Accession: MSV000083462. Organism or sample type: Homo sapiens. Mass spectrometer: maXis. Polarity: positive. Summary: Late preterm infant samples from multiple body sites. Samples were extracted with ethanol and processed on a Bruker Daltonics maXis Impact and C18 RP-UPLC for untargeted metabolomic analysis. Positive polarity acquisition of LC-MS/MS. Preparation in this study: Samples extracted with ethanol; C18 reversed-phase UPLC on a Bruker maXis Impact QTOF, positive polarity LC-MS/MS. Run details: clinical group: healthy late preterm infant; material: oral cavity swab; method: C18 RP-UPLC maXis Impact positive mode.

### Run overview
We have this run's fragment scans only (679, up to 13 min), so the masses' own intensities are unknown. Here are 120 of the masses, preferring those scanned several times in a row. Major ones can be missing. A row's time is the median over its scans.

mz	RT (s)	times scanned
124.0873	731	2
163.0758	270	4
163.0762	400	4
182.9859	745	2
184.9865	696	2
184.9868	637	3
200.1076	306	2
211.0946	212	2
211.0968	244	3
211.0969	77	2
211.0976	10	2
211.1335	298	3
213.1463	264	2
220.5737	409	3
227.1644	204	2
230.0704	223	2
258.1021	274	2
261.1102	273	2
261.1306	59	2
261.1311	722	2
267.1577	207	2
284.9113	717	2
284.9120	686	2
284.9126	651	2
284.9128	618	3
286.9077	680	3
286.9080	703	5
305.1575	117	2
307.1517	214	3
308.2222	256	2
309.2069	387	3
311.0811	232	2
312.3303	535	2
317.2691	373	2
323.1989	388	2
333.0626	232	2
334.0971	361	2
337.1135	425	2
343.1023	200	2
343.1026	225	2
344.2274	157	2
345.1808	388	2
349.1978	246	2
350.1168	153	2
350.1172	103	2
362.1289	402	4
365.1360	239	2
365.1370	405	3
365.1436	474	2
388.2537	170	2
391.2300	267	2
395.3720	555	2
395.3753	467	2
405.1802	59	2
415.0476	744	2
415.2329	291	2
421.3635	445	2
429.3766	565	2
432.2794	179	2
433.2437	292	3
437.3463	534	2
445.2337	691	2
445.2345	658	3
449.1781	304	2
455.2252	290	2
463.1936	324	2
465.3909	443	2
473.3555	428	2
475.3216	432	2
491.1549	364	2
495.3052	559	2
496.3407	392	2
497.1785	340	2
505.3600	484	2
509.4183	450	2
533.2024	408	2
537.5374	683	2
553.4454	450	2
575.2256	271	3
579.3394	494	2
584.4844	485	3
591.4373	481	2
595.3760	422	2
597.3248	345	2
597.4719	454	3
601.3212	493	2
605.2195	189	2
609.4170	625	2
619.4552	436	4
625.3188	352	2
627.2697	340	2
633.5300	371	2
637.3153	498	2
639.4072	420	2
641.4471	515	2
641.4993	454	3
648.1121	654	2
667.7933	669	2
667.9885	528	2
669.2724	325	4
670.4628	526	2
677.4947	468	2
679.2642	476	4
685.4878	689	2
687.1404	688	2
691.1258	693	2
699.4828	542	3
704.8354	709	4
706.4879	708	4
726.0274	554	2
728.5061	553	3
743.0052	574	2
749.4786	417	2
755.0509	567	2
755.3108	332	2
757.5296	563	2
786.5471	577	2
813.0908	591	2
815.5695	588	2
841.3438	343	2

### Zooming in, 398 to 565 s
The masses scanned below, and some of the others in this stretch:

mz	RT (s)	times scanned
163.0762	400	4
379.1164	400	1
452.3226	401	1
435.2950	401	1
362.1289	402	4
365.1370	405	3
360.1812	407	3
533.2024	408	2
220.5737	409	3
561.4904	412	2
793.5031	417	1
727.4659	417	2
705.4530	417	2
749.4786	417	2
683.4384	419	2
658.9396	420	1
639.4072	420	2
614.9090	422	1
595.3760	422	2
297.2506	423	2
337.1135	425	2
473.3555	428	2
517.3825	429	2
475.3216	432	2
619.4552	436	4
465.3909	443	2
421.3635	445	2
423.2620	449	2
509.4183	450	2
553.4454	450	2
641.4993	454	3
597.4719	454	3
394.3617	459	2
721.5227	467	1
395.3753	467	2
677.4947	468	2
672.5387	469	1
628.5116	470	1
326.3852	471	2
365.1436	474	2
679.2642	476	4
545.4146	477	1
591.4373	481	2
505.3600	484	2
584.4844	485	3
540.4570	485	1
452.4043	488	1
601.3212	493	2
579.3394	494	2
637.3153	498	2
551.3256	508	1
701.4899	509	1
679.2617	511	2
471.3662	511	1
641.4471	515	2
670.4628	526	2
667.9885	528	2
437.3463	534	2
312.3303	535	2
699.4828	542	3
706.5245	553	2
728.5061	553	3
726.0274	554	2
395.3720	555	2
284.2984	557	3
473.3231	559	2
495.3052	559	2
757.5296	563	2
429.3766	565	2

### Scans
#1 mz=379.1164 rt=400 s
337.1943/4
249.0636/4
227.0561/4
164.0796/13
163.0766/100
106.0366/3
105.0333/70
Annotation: Ion C20H20NaO6+, likely [M+Na]+ of C20H20O6; structure open. (p = 0.81). Likely class: Benzene and substituted derivatives.
Chance of each structure for C20H20O6 [M+Na]+:
0.06 CC(COC(=O)C(C)OC(=O)c1ccccc1)OC(=O)c1ccccc1 (in silico)
0.04 CC(COC(=O)c1ccccc1)OC(=O)C(C)OC(=O)c1ccccc1 (in silico)
0.90 none of these

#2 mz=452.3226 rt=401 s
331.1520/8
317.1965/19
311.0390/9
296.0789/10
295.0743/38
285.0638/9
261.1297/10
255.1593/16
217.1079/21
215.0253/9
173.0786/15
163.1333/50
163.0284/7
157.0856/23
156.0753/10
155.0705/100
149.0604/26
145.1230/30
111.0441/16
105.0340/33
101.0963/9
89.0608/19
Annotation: Peaks explained: 163.1333 C8H19O3+, 157.0856 C8H13O3+, 155.0705 C8H11O3+, 149.0604 C9H9O2+, 145.1230 C8H17O2+, 105.0340 C7H5O+. [M+NH4]+ of C22H42O8; best candidate, uncertain: Bis[2-(2-butoxyethoxy)ethyl] hexandioate, CCCCOCCOCCOC(=O)CCCCC(=O)OCCOCCOCCCC. (p = 0.65).
Chance of each structure for C22H42O8 [M+NH4]+:
0.65 Bis[2-(2-butoxyethoxy)ethyl] hexandioate, CCCCOCCOCCOC(=O)CCCCC(=O)OCCOCCOCCCC
0.05 bis[2-[2-(2-methylpropoxy)ethoxy]ethyl] hexanedioate, CC(C)COCCOCCOC(=O)CCCCC(=O)OCCOCCOCC(C)C
0.30 none of these

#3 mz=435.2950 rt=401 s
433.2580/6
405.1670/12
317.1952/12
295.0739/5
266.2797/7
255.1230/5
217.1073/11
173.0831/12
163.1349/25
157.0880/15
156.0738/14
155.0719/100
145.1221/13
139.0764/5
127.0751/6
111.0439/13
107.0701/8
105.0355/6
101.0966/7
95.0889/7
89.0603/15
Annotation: Appears at about the same time as scan 2, and the two masses fit one molecule, C22H42O8, as [M+NH4]+ there and [M+H]+ here. Tentative: Bis[2-(2-butoxyethoxy)ethyl] hexandioate (C22H42O8, [M+H]+), C(=O)(CCCCC(=O)OCCOCCOCCCC)OCCOCCOCCCC, or a close isomer.

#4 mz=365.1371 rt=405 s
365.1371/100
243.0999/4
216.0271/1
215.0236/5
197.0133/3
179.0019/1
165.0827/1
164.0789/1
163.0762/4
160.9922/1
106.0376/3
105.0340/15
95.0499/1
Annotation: [M+Na]+ of C20H22O5; best candidate, uncertain: Di(propylene glycol) dibenzoate, CC(COCC(C)OC(=O)c1ccccc1)OC(=O)c1ccccc1. (p = 0.55). Likely class: Benzene and substituted derivatives.
Chance of each structure for C20H22O5 [M+Na]+:
0.55 Di(propylene glycol) dibenzoate, CC(COCC(C)OC(=O)c1ccccc1)OC(=O)c1ccccc1
0.16 2-(2-benzoyloxypropoxy)propyl benzoate, CC(COC(=O)c1ccccc1)OCC(C)OC(=O)c1ccccc1
0.07 2-(1-benzoyloxypropan-2-yloxy)propyl benzoate, CC(COC(=O)c1ccccc1)OC(C)COC(=O)c1ccccc1
0.22 none of these

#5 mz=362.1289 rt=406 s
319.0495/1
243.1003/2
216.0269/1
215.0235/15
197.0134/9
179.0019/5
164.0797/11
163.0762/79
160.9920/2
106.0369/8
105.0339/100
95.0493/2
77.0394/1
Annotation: Unknown.

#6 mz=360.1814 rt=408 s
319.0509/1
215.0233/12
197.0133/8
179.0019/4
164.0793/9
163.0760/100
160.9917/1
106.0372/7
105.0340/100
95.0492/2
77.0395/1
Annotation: Peaks explained: 163.0760 C10H11O2+, 105.0340 C7H5O+. [M+NH4]+ of C20H22O5; best candidate, uncertain: Di(propylene glycol) dibenzoate, CC(COCC(C)OC(=O)c1ccccc1)OC(=O)c1ccccc1. (p = 0.62). Likely class: Benzene and substituted derivatives.
Chance of each structure for C20H22O5 [M+NH4]+:
0.62 Di(propylene glycol) dibenzoate, CC(COCC(C)OC(=O)c1ccccc1)OC(=O)c1ccccc1
0.14 2-(2-benzoyloxypropoxy)propyl benzoate, CC(COC(=O)c1ccccc1)OCC(C)OC(=O)c1ccccc1
0.06 2-(1-benzoyloxypropan-2-yloxy)propyl benzoate, CC(COC(=O)c1ccccc1)OC(C)COC(=O)c1ccccc1
0.04 3-(3-benzoyloxypropoxy)propyl benzoate, O=C(OCCCOCCCOC(=O)c1ccccc1)c1ccccc1
0.14 none of these

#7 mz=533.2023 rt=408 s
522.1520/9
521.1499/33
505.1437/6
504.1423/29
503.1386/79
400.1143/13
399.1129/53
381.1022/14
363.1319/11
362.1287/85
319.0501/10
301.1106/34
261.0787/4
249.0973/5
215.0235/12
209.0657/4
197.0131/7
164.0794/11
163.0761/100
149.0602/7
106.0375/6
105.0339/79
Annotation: Best ion formula, uncertain: C26H26FN8O4+. This spectrum alone may not be enough to confirm it. (p = 0.72).
Chance of each structure for C26H25FN8O4 [M+H]+:
0.50 C#CCN(Cc1cc2c(=O)[nH]c(C)nc2cc1C)c1ccc(C(=O)NC(CCc2nn[nH]n2)C(=O)O)c(F)c1
0.50 none of these

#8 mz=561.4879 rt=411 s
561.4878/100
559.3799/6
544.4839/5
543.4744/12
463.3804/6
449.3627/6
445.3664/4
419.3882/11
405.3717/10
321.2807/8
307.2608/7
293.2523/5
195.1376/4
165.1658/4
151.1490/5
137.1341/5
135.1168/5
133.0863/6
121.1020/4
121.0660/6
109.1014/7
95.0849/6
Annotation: Neutral losses: H2O to 543.4744. Composition C36H65O4+; not identified further. A better scan would help confirm this. (p = 0.92)

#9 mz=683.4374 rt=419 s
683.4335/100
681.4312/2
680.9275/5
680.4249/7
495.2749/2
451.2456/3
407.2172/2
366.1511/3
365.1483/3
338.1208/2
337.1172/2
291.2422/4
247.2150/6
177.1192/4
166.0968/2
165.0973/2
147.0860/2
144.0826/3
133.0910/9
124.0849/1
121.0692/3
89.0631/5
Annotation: Best ion formula, uncertain: C35H64NaO11+. A better scan would help confirm this.

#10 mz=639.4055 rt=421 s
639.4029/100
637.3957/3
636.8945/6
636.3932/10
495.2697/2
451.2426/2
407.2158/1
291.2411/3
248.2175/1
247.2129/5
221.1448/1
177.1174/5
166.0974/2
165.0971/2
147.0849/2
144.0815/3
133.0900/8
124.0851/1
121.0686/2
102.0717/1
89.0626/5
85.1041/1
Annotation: Best ion formula, uncertain: C33H60NaO10+. A better scan would help confirm this.

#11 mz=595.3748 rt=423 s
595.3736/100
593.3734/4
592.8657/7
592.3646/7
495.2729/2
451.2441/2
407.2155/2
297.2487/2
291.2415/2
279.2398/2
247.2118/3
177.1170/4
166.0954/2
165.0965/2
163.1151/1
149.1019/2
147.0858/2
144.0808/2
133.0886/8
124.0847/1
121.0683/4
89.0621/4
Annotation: Unknown.

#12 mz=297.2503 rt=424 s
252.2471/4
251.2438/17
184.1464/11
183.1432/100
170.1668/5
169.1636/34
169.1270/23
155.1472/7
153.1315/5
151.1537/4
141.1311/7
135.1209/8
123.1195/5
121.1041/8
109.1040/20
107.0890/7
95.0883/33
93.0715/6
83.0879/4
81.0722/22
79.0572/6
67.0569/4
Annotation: Neutral losses: CH2O2 to 251.2438. Fragments with one fitting formula: 93.0715 C7H9+.

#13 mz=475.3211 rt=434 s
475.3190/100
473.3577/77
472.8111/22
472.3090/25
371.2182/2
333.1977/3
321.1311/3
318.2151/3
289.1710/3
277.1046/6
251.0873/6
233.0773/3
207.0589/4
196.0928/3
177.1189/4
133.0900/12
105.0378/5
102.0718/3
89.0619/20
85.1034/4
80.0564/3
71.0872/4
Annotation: Best ion formula, uncertain: C27H43N2O5+. This spectrum alone may not be enough to confirm it. Much of the strong signal is not assigned to this ion.

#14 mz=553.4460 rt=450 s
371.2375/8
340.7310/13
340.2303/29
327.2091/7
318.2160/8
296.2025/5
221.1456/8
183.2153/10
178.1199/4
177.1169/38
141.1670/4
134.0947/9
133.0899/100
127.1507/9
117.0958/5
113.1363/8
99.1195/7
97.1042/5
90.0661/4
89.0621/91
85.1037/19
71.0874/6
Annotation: Best ion formula, uncertain: C28H61N2O8+. This ion alone may not settle the call. (p = 0.82)

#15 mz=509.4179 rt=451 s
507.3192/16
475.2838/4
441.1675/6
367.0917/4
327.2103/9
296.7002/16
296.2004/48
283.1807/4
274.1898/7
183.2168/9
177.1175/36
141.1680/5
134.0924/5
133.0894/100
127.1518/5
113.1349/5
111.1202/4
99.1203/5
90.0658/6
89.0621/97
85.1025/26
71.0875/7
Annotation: Fragments with one fitting formula: 85.1025 C6H13+, 71.0875 C5H11+.

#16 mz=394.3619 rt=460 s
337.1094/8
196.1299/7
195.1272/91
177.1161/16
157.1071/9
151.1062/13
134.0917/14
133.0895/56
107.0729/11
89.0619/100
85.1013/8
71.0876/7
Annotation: Fragments with one fitting formula: 151.1062 C5H15N2O3+, 85.1013 C6H13+, 71.0876 C5H11+.

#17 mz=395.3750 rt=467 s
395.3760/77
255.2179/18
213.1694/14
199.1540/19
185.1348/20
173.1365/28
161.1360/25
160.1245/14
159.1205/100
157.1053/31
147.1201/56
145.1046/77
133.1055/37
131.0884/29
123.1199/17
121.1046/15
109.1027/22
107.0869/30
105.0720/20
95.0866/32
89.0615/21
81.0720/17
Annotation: Fragments with one fitting formula: 109.1027 C8H13+, 107.0869 C8H11+, 95.0866 C7H11+, 89.0615 C4H9O2+.

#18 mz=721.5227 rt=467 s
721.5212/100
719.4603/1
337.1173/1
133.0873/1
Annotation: Best ion formula, uncertain: C40H74NaO9+. This ion alone may not settle the call.

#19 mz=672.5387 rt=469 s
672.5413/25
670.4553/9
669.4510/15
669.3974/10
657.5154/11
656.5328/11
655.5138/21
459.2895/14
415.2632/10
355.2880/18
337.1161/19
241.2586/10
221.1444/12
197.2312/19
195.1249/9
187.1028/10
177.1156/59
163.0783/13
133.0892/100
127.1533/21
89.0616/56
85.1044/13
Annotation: Neutral losses: NH3 to 655.5138. Fragments with one fitting formula: 89.0616 C4H9O2+.

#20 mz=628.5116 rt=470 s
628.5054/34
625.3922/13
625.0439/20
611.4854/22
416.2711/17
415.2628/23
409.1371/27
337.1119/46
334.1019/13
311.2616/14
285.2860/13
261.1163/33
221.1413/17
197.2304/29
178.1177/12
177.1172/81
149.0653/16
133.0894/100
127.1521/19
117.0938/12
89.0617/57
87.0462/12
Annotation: Neutral losses: NH3 to 611.4854. Fragments with one fitting formula: 89.0617 C4H9O2+.

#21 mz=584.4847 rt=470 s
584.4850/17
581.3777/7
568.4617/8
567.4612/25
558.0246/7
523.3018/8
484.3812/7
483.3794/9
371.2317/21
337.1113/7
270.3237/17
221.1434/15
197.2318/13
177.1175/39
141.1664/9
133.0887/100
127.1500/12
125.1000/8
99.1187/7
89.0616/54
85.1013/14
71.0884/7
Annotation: Neutral losses: NH3 to 567.4612. Fragments with one fitting formula: 127.1500 C9H19+, 99.1187 C7H15+, 89.0616 C4H9O2+, 85.1013 C6H13+.

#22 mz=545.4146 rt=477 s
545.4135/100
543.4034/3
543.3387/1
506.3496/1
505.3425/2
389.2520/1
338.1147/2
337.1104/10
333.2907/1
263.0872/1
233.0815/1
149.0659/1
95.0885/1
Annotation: Best ion formula, uncertain: C32H58NaO5+. This ion alone may not settle the call.

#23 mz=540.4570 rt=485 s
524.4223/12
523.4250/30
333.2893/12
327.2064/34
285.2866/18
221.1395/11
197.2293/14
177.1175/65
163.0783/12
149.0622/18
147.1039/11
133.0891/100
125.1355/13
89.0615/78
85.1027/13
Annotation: Best ion formula, uncertain: C32H62NO5+. A better scan would help confirm this. (p = 0.66)

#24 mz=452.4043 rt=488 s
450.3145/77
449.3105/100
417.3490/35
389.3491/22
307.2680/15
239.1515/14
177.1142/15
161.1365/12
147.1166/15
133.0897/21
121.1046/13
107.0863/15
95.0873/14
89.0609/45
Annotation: Fragments with one fitting formula: 107.0863 C8H11+, 95.0873 C7H11+, 89.0609 C4H9O2+.

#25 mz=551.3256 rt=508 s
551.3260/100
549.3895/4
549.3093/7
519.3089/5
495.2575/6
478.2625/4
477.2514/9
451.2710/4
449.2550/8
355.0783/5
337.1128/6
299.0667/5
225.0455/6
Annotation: Ion C33H44FN2O4+, likely [M+H]+ of C33H43FN2O4; structure open. A better scan would help confirm this. (p = 0.70).
Chance of each structure for C33H43FN2O4 [M+H]+:
0.27 Cc1nc2c(cc(C3CCC(C)(C)CC3)n2C)c(-c2cc(F)c3c(c2C)CCCO3)c1C(OC(C)(C)C)C(=O)O
0.73 none of these

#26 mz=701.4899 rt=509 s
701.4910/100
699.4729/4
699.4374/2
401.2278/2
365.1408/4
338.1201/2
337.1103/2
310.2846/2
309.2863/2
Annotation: Best ion formula, uncertain: C36H70NaO11+. A better scan would help confirm this. (p = 0.70).
Chance of each structure for C36H70O11 [M+Na]+:
0.37 CCCCCCCCC=CCCCCCCCC(=O)OCCOCCOCCOCCOCCOCCOCCOCCOCCO
0.63 none of these

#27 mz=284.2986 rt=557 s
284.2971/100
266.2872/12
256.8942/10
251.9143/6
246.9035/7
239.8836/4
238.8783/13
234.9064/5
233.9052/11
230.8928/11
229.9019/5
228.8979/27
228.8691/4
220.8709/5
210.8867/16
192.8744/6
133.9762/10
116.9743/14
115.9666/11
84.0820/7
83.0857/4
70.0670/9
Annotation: Likely inorganic or metal-containing ion. (p = 0.80)

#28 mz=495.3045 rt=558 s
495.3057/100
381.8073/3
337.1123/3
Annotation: Composition C29H45NaO3P+; not identified further. This ion alone may not settle the call.

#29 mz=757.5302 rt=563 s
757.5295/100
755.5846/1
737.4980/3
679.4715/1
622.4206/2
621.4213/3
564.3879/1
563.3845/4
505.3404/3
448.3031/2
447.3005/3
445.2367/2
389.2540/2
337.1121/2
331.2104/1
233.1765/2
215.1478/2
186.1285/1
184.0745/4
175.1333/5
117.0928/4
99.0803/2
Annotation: Best ion formula, uncertain: C42H75N2NaO6P+. This ion alone may not settle the call. (p = 0.86)

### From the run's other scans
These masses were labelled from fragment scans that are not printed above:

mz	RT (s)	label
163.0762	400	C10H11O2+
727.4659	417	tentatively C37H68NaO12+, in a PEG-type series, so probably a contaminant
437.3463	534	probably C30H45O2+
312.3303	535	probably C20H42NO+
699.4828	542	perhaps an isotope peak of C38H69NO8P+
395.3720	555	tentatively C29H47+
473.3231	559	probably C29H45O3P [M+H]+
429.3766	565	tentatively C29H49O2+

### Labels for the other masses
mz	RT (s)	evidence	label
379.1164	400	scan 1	probably C20H20O6 [M+Na]+
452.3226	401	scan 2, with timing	probably [M+NH4]+ of the molecule that gives 435.2950 (tentatively Bis[2-(2-butoxyethoxy)ethyl] hexandioate or an isomer), usually a lab contaminant
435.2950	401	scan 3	tentatively Bis[2-(2-butoxyethoxy)ethyl] hexandioate or an isomer, C22H42O8 [M+H]+, usually a lab contaminant
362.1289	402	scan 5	no label
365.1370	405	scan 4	tentatively Di(propylene glycol) dibenzoate, C20H22O5 [M+Na]+, usually a lab contaminant
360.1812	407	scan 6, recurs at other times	tentatively Di(propylene glycol) dibenzoate, C20H22O5 [M+NH4]+, usually a lab contaminant (perhaps background, or a peak's tail)
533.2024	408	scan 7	tentatively C26H26FN8O4+
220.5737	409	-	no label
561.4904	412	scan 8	probably C36H65O4+
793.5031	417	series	likely an ethoxylated polymer, in a series with steps of C2H4O
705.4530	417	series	likely an ethoxylated polymer, in a series with steps of C2H4O
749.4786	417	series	likely an ethoxylated polymer, in a series with steps of C2H4O
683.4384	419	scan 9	tentatively C35H64NaO11+, in a PEG-type series, so probably a contaminant
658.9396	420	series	likely an ethoxylated polymer, in a series with steps of C2H4O
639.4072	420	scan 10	tentatively C33H60NaO10+
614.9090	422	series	likely an ethoxylated polymer, in a series with steps of C2H4O
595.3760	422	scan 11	no label
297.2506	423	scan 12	no label
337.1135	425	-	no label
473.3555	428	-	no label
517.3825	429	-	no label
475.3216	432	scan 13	tentatively C27H43N2O5+ (the spectrum may be mixed)
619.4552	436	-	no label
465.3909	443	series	likely an ethoxylated polymer, in a series with steps of C2H4O
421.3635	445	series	likely an ethoxylated polymer, in a series with steps of C2H4O
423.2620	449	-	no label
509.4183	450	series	likely an ethoxylated polymer, in a series with steps of C2H4O
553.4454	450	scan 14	tentatively C28H61N2O8+
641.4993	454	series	likely an ethoxylated polymer, in a series with steps of C2H4O
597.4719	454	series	likely an ethoxylated polymer, in a series with steps of C2H4O
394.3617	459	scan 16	no label
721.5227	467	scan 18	tentatively C40H74NaO9+
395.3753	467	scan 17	no label
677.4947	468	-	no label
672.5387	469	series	likely an ethoxylated polymer, in a series with steps of C2H4O
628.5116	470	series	likely an ethoxylated polymer, in a series with steps of C2H4O
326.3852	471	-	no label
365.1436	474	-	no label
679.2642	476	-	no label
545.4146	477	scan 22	tentatively C32H58NaO5+
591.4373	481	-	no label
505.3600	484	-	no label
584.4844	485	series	likely an ethoxylated polymer, in a series with steps of C2H4O
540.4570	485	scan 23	tentatively C32H62NO5+, in a PEG-type series, so probably a contaminant
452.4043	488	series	likely an ethoxylated polymer, in a series with steps of C2H4O
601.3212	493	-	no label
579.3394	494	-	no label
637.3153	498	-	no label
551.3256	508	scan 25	probably C33H43FN2O4 [M+H]+
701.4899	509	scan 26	tentatively C36H70NaO11+, in a PEG-type series, so probably a contaminant
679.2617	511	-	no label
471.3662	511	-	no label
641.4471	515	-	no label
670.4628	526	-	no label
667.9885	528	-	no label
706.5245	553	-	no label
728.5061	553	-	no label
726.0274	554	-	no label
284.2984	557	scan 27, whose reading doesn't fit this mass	no label
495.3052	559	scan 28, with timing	probably [M+Na]+ of the molecule that gives 473.3231 (C29H45O3P)
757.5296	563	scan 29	tentatively C42H75N2NaO6P+

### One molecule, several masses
- At 401 s, 2 masses probably come from one molecule, tentatively Bis[2-(2-butoxyethoxy)ethyl] hexandioate or an isomer (C22H42O8), usually a lab contaminant: 435.2950 [M+H]+ and 452.3226 [M+NH4]+.
- At 559 s, 2 masses probably come from one molecule, C29H45O3P: 473.3231 [M+H]+ and 495.3052 [M+Na]+.